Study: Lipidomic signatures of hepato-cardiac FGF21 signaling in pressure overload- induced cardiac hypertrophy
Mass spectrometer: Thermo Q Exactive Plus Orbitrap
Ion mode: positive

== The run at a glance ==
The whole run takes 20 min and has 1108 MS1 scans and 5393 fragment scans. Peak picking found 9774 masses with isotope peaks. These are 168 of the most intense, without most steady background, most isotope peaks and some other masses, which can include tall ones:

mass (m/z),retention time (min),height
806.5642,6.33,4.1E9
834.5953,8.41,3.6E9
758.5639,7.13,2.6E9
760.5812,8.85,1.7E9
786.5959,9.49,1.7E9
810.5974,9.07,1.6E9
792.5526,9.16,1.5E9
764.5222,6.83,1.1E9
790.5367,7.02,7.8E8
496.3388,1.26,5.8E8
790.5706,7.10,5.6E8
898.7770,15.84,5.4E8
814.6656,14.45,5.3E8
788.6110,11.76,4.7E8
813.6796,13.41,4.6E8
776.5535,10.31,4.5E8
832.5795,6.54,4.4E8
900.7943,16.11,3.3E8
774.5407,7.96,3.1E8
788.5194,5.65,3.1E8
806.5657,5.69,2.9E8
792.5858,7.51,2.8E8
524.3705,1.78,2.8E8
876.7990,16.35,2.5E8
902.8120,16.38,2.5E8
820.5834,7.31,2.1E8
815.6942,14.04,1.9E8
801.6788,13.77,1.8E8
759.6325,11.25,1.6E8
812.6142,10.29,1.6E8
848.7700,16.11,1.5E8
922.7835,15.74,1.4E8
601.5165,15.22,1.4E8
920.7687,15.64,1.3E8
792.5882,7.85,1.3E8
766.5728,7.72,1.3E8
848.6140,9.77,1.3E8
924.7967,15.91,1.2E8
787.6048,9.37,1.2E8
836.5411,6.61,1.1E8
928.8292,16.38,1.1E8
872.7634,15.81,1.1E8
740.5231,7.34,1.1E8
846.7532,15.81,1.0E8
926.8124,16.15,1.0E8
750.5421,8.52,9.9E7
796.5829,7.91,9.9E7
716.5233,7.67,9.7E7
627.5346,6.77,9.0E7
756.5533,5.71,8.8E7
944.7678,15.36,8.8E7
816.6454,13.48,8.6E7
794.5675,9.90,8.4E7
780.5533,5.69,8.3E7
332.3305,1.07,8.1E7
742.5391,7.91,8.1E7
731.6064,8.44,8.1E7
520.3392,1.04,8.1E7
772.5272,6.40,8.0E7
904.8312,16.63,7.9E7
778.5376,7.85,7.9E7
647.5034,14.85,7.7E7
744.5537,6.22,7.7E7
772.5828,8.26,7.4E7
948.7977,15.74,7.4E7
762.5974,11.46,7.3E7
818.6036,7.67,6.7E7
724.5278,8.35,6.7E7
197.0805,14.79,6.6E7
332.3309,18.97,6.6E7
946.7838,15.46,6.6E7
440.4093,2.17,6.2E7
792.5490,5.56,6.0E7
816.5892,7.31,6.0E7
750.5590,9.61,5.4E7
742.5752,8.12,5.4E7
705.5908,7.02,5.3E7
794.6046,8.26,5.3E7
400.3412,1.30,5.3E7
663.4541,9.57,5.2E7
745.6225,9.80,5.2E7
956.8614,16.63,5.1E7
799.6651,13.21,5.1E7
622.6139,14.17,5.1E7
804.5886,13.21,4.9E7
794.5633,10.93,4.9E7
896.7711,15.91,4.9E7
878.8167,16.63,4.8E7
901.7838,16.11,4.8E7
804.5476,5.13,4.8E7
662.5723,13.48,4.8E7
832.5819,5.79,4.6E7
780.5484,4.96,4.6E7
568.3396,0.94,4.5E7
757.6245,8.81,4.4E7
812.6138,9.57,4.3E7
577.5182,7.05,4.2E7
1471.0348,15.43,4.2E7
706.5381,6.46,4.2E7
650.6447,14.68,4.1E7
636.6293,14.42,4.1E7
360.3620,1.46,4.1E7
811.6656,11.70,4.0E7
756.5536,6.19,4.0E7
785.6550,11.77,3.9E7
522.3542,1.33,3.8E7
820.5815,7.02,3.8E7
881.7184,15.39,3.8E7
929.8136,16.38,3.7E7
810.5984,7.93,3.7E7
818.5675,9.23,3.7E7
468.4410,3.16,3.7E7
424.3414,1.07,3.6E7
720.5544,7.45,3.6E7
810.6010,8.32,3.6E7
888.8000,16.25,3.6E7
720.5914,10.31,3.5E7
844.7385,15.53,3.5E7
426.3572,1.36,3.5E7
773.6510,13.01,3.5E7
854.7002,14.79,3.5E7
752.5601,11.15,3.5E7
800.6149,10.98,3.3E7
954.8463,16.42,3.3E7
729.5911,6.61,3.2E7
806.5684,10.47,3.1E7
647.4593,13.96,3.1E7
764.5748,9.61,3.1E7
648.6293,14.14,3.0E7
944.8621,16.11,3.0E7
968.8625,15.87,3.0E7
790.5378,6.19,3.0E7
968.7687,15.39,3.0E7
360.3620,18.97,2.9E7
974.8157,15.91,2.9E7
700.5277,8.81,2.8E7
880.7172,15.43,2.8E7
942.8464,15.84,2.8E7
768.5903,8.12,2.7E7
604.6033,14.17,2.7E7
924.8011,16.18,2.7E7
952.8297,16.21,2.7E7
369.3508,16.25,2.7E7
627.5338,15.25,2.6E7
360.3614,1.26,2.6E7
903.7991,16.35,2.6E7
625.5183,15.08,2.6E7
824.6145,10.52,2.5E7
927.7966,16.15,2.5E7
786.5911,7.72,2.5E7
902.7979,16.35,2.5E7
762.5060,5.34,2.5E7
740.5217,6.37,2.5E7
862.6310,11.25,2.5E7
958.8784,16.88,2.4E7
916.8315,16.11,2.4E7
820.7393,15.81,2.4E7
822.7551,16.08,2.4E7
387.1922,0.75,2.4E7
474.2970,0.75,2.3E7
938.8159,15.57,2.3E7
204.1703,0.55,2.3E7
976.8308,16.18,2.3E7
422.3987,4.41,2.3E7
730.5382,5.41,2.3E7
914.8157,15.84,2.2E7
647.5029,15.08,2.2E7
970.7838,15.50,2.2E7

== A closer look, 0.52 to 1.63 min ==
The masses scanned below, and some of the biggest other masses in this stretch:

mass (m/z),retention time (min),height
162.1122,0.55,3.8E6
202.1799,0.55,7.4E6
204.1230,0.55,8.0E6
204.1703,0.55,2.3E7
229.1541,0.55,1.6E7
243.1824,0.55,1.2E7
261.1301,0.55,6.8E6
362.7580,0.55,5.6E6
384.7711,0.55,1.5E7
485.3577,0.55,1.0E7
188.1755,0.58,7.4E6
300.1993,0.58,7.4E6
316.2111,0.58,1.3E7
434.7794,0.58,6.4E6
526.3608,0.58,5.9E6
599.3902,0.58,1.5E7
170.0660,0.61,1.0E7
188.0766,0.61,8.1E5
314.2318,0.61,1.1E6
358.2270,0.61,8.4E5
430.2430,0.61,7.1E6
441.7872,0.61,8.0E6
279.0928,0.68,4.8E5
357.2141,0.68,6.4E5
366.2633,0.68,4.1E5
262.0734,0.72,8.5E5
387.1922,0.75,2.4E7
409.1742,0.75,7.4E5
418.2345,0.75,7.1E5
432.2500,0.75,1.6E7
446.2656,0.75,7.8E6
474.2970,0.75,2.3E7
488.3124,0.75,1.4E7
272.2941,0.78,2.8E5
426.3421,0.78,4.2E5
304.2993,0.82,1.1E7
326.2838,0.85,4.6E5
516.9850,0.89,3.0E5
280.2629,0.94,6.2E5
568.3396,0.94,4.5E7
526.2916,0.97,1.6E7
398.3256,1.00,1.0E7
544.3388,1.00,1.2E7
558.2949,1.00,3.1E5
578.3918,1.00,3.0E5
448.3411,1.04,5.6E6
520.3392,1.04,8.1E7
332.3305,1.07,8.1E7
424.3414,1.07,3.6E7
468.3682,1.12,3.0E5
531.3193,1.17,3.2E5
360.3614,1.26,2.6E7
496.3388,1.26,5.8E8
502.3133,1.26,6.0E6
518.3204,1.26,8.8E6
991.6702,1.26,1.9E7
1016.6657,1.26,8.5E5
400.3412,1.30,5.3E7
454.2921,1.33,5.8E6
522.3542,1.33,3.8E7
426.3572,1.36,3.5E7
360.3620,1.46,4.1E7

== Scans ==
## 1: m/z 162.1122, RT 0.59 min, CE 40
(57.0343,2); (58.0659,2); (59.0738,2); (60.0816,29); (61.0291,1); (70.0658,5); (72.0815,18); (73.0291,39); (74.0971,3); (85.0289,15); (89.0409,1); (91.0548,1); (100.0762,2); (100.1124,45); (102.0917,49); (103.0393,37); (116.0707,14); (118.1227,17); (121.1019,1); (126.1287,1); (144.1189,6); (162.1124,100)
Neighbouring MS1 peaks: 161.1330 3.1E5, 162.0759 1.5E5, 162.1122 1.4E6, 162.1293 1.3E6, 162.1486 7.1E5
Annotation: The ion is C7H16NO3+. A better scan would help confirm this. Confidence 0.98. The spectrum may be mixed.
Assigned peaks: 58.0659 C3H8N+ | 60.0816 C3H10N+ | 70.0658 C4H8N+ loss of C3H8O3 | 72.0815 C4H10N+ loss of C3H6O3 | 73.0291 C3H5O2+ loss of C4H11NO | 74.0971 C4H12N+ loss of C3H4O3 | 85.0289 C4H5O2+ | 100.0762 C5H10NO+ loss of C2H6O2 | 100.1124 C6H14N+ loss of CH2O3 | 102.0917 C5H12NO+ loss of C2H4O2 | 103.0393 C4H7O3+ loss of C3H9N | 116.0707 C5H10NO2+ loss of C2H6O | 118.1227 C6H16NO+ loss of CO2 | 162.1124 precursor

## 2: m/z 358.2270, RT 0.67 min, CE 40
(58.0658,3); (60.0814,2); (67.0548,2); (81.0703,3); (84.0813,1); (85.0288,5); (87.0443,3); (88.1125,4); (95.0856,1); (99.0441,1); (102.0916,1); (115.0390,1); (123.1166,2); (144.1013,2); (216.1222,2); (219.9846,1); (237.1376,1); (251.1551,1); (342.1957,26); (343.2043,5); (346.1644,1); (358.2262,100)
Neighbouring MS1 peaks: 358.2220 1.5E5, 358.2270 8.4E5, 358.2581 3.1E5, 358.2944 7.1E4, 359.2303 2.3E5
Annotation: Fragments with one fitting formula: 123.1166 C9H15+, 95.0856 C7H11+, 88.1125 C5H14N+, 87.0443 C4H7O2+, 85.0288 C4H5O2+, 81.0703 C6H9+, 67.0548 C5H7+, 60.0814 C3H10N+, 58.0658 C3H8N+. No confident formula. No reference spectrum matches.

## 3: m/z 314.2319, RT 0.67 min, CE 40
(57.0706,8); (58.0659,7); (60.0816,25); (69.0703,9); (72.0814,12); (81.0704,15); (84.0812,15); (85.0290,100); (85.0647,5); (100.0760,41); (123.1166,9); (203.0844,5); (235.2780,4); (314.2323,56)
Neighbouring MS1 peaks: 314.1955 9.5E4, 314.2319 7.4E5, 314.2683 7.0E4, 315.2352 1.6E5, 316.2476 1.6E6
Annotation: The ion is C17H32NO4+. Confidence 1.00. Class: Fatty Acyls.
Assigned peaks: 57.0706 C4H9+ | 58.0659 C3H8N+ | 60.0816 C3H10N+ | 69.0703 C5H9+ | 72.0814 C4H10N+ | 81.0704 C6H9+ | 84.0812 C5H10N+ | 85.0290 C4H5O2+ | 85.0647 C5H9O+ | 100.0760 C5H10NO+ | 123.1166 C9H15+ | 314.2323 precursor

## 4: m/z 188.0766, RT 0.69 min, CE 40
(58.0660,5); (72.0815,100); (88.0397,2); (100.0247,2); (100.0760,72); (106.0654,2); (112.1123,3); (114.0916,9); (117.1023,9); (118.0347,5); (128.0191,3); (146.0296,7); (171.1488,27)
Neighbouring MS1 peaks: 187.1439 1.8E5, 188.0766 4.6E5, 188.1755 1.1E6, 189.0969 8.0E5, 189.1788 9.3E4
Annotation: Fragments with one fitting formula: 117.1023 C5H13N2O+, 72.0815 C4H10N+. Formula candidates: C5H10N5O3+ 0.13. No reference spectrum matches. The spectrum may be mixed.

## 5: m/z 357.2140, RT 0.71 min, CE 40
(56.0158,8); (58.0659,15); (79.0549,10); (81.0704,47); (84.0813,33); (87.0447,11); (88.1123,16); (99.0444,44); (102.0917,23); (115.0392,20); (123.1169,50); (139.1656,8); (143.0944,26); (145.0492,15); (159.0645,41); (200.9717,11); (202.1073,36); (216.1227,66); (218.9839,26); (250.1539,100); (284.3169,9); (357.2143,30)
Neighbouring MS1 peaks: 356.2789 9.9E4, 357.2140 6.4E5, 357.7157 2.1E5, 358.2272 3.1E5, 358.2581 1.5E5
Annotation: Fragments with one fitting formula: 123.1169 C9H15+, 115.0392 C5H7O3+, 88.1123 C5H14N+, 87.0447 C4H7O2+, 84.0813 C5H10N+, 81.0704 C6H9+, 79.0549 C6H7+, 58.0659 C3H8N+. No confident formula. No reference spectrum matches.

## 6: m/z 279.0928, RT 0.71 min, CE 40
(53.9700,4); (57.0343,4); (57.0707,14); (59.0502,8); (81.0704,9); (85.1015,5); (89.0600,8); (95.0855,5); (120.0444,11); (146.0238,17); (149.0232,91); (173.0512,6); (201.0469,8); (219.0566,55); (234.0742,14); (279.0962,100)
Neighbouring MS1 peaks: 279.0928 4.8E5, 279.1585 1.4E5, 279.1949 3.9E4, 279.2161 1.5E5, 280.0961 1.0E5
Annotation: Ion formula probably C18H16OP+. Some main peaks are unassigned, so the spectrum may be mixed.

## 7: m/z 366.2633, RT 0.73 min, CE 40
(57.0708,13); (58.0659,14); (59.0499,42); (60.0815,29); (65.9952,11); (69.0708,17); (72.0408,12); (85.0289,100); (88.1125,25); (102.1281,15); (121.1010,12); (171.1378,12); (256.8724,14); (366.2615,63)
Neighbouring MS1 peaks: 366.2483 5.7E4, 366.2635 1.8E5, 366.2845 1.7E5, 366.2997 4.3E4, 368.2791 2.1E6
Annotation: Fragments with one fitting formula: 121.1010 C9H13+, 102.1281 C6H16N+, 88.1125 C5H14N+, 85.0289 C4H5O2+, 69.0708 C5H9+, 60.0815 C3H10N+, 59.0499 C3H7O+, 58.0659 C3H8N+, 57.0708 C4H9+. No confident formula. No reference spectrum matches. The spectrum may be mixed.

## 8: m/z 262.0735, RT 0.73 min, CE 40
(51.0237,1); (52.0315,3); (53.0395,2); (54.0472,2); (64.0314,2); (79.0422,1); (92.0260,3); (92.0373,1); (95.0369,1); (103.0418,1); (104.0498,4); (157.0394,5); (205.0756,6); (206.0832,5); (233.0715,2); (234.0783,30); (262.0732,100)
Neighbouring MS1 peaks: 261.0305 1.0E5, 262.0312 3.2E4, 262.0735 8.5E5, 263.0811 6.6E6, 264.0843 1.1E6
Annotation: Fragments with one fitting formula: 104.0498 C7H6N+, 53.0395 C4H5+. No confident formula. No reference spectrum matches.

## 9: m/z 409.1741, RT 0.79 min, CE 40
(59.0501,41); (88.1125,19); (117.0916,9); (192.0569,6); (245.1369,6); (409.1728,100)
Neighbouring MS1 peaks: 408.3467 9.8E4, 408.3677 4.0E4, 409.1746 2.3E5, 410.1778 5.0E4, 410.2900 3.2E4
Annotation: Ion formula probably C21H26N2NaO5+. Another ion of the same compound would help confirm this. Confidence 0.74.
Assigned peaks: 59.0501 C3H7O+ | 88.1125 C5H14N+ | 117.0916 C6H13O2+ | 192.0569 C14H8O+• | 409.1728 precursor

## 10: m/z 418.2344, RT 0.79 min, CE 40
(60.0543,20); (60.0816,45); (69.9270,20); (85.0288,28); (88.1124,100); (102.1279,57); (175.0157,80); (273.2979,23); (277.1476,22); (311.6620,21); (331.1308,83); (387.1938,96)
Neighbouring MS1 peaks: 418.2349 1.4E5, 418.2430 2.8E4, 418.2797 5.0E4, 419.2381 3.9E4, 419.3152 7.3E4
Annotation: Losses from the precursor: CH5N to 387.1938. Formula candidates: C20H37NO6P+ 0.62. The first would be C20H36NO6P as [M+H]+. Under C20H37NO6P+: fragments: 387.1938 C19H32O6P+, 331.1308 C15H24O6P+, 175.0157 C6H8O4P+, 102.1279 C6H16N+, 88.1124 C5H14N+, 85.0288 C4H5O2+, 60.0816 C3H10N+. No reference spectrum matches. The spectrum may be mixed.

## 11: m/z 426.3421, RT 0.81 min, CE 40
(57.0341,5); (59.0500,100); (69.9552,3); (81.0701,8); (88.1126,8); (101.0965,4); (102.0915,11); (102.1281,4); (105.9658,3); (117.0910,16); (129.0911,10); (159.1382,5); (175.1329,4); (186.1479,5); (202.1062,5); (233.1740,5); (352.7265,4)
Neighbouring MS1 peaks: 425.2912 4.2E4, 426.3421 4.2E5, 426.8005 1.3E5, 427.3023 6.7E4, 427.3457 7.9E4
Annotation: Fragments with one fitting formula: 88.1126 C5H14N+, 81.0701 C6H9+, 59.0500 C3H7O+. No confident formula. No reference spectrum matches.

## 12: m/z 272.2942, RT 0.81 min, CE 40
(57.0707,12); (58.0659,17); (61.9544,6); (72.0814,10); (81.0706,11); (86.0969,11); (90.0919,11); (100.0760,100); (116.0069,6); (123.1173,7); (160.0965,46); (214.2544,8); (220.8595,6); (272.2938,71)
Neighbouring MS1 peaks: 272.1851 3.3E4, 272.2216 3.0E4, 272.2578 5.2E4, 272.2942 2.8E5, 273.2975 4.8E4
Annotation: Ion formula probably C17H38NO+.

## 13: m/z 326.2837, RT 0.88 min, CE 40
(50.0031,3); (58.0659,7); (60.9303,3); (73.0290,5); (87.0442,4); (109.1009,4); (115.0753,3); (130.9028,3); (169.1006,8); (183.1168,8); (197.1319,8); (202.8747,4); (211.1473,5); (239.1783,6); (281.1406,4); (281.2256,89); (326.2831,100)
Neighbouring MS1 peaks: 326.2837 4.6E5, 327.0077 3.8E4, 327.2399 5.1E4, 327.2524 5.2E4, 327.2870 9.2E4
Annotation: Fragments with one fitting formula: 73.0290 C3H5O2+, 58.0659 C3H8N+. No confident formula. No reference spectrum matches.

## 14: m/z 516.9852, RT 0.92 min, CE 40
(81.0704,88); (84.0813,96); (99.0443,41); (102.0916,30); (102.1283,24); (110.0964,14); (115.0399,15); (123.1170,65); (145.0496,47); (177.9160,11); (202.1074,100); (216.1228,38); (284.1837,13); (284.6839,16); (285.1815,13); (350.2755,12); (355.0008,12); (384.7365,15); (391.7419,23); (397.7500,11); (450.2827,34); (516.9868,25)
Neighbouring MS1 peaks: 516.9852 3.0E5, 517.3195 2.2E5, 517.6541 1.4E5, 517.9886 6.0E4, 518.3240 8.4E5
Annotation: Fragments with one fitting formula: 123.1170 C9H15+, 115.0399 C5H7O3+, 110.0964 C7H12N+, 102.1283 C6H16N+, 84.0813 C5H10N+, 81.0704 C6H9+. No confident formula. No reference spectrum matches.

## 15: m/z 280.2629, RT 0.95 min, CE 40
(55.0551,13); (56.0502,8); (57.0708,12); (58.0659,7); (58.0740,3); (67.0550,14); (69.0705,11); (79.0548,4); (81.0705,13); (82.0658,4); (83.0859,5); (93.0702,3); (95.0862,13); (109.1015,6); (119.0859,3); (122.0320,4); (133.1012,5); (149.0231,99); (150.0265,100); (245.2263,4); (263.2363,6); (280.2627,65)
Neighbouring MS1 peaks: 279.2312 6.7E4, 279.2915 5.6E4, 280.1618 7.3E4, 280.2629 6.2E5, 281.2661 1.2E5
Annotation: Ion formula probably C18H34NO+. Some main peaks are unassigned, so the spectrum may be mixed.

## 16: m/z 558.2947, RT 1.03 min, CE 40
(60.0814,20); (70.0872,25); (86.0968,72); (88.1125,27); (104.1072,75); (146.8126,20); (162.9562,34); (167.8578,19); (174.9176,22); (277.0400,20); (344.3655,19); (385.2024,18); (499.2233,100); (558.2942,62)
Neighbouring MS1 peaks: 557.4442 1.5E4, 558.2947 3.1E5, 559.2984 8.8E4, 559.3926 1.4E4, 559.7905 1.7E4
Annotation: Likely the lipid LPC 18:2 (C26H50NO7P, [M+K]+). Confidence 0.75.
Assigned peaks: 60.0814 C3H10N+ | 86.0968 C5H12N+ | 88.1125 C5H14N+ | 104.1072 C5H14NO+ | 162.9562 C2H5KO4P+ | 277.0400 C12H15KO3P+ | 499.2233 C23H41KO7P+ loss of C3H9N | 558.2942 precursor

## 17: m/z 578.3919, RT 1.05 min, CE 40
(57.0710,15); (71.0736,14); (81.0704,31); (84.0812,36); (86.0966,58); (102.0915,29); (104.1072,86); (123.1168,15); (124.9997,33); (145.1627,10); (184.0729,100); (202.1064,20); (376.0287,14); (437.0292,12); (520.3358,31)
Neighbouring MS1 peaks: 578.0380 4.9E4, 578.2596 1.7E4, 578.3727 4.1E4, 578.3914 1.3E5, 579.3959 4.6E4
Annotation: Fragments with one fitting formula: 123.1168 C9H15+, 104.1072 C5H14NO+, 86.0966 C5H12N+, 84.0812 C5H10N+, 81.0704 C6H9+, 57.0710 C4H9+. No confident formula. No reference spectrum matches.

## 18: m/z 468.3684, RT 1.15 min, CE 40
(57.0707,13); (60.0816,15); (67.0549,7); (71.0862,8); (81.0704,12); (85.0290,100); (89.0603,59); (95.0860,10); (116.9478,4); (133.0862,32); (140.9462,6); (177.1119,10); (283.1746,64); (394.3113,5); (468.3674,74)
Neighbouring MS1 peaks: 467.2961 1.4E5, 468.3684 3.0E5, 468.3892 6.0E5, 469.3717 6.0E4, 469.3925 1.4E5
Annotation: Likely the lipid CAR 20:2;O (C27H49NO5, [M+H]+). Confidence 0.79. The spectrum may be mixed.
Assigned peaks: 57.0707 C4H9+ | 60.0816 C3H10N+ | 67.0549 C5H7+ | 71.0862 C5H11+ | 81.0704 C6H9+ | 85.0290 C4H5O2+ | 95.0860 C7H11+ | 468.3674 precursor

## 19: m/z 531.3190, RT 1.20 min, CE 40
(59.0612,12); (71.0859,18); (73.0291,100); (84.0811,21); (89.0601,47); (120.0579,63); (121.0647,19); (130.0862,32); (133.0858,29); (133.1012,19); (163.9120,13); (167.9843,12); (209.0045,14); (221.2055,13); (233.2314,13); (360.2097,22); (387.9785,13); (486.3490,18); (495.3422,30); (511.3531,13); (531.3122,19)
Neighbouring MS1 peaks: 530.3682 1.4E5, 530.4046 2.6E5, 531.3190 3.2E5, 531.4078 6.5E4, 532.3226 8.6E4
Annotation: Losses from the precursor: HCl to 495.3422. Fragments with one fitting formula: 133.1012 C10H13+, 89.0601 C4H9O2+, 84.0811 C5H10N+, 73.0291 C3H5O2+, 71.0859 C5H11+, 59.0612 C2H7N2+. No confident formula. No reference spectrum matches.

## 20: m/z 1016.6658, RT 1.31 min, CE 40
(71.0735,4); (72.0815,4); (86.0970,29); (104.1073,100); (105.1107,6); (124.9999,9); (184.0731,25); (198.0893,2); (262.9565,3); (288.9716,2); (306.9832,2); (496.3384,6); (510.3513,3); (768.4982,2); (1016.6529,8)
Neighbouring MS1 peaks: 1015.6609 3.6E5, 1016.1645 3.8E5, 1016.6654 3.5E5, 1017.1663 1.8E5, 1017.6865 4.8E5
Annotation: Fragments with one fitting formula: 104.1073 C5H14NO+, 86.0970 C5H12N+. No confident formula. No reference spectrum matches.

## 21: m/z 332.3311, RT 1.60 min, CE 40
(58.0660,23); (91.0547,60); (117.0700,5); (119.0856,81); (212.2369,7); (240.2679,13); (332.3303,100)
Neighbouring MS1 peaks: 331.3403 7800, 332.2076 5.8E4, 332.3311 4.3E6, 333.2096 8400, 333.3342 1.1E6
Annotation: Ion formula probably C23H42N+. Confidence 0.79.
Assigned peaks: 58.0660 C3H8N+ | 91.0547 C7H7+ | 117.0700 C9H9+ | 119.0856 C9H11+ | 212.2369 C14H30N+ | 240.2679 C16H34N+ loss of C7H8 | 332.3303 precursor
Structure candidates for C23H42N [M]+, most likely first: dodecyl-[(4-ethylphenyl)methyl]-dimethylazanium, CCCCCCCCCCCC[N+](C)(C)Cc1ccc(CC)cc1 0.27 | Benzyl-dimethyl-tetradecylammonium, CCCCCCCCCCCCCC[N+](C)(C)Cc1ccccc1 0.08 | dodecyl-dimethyl-(1-phenylpropan-2-yl)azanium, CCCCCCCCCCCC[N+](C)(C)C(C)Cc1ccccc1 0.06 | other 0.59

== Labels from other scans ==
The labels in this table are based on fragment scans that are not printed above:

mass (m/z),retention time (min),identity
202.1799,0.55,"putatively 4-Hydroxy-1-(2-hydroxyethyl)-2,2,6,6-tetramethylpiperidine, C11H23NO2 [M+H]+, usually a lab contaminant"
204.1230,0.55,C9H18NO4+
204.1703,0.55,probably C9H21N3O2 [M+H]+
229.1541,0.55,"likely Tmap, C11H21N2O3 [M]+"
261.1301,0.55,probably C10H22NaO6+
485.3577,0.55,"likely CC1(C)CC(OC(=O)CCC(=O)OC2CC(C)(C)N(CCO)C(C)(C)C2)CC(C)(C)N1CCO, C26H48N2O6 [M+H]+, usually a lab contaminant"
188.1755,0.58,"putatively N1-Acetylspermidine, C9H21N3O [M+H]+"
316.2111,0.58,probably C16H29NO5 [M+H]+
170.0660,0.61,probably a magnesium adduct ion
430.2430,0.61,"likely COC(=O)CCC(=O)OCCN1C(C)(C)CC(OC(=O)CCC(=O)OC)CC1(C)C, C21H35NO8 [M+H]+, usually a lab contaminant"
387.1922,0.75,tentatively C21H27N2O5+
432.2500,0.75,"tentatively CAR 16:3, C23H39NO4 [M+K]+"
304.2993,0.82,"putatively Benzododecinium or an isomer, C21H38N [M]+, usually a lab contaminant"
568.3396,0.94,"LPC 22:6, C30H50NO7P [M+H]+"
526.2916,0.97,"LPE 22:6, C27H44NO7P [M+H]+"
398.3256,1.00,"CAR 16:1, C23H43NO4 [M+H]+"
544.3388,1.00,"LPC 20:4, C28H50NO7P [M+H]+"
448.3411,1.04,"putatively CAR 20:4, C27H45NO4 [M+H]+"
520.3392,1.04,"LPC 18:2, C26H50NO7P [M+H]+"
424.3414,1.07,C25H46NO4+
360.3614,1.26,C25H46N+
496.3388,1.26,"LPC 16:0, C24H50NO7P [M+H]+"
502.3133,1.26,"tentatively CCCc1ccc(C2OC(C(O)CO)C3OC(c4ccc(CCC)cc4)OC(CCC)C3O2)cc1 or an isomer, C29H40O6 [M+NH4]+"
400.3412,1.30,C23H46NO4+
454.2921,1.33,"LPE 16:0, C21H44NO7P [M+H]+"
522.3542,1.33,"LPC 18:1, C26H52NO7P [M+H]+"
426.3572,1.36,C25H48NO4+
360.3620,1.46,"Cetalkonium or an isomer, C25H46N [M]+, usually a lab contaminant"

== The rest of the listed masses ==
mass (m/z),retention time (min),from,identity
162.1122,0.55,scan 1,probably C7H16NO3+ (the spectrum may be mixed)
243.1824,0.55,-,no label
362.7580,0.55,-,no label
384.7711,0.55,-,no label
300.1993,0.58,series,"likely an ethoxylated polymer, in a series 44.026 Da apart in neutral mass"
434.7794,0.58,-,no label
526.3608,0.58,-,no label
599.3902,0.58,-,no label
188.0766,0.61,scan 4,no label
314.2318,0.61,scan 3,C17H32NO4+
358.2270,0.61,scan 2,no label
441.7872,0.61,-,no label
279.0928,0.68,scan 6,tentatively C18H16OP+ (the spectrum may be mixed)
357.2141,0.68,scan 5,no label
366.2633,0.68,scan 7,no label
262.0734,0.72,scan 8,no label
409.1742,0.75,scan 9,tentatively C21H26N2NaO5+
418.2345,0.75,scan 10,no label
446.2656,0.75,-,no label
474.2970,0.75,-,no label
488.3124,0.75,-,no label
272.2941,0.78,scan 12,tentatively C17H38NO+
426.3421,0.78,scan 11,no label
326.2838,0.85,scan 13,no label
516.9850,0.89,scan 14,no label
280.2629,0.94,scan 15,tentatively C18H34NO+ (the spectrum may be mixed)
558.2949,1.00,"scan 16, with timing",probably [M+K]+ of the molecule that gives 520.3392 (LPC 18:2)
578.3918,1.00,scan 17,no label
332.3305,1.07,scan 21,tentatively C23H42N+
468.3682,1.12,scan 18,"likely CAR 20:2;O, C27H49NO5 [M+H]+ (the spectrum may be mixed)"
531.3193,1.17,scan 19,no label
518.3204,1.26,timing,probably [M+Na]+ of the molecule that gives 496.3388 (LPC 16:0)
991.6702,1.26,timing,probably [2M+H]+ of the molecule that gives 496.3388 (LPC 16:0)
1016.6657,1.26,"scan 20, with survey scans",probably an isotope peak of 1015.6612

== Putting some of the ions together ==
- At 1.04 min, 2 masses probably come from one molecule, LPC 18:2 (C26H50NO7P): 520.3392 [M+H]+ and 558.2949 [M+K]+.
- At 1.26 min, 3 masses probably come from one molecule, LPC 16:0 (C24H50NO7P): 496.3388 [M+H]+, 518.3204 [M+Na]+ and 991.6702 [2M+H]+.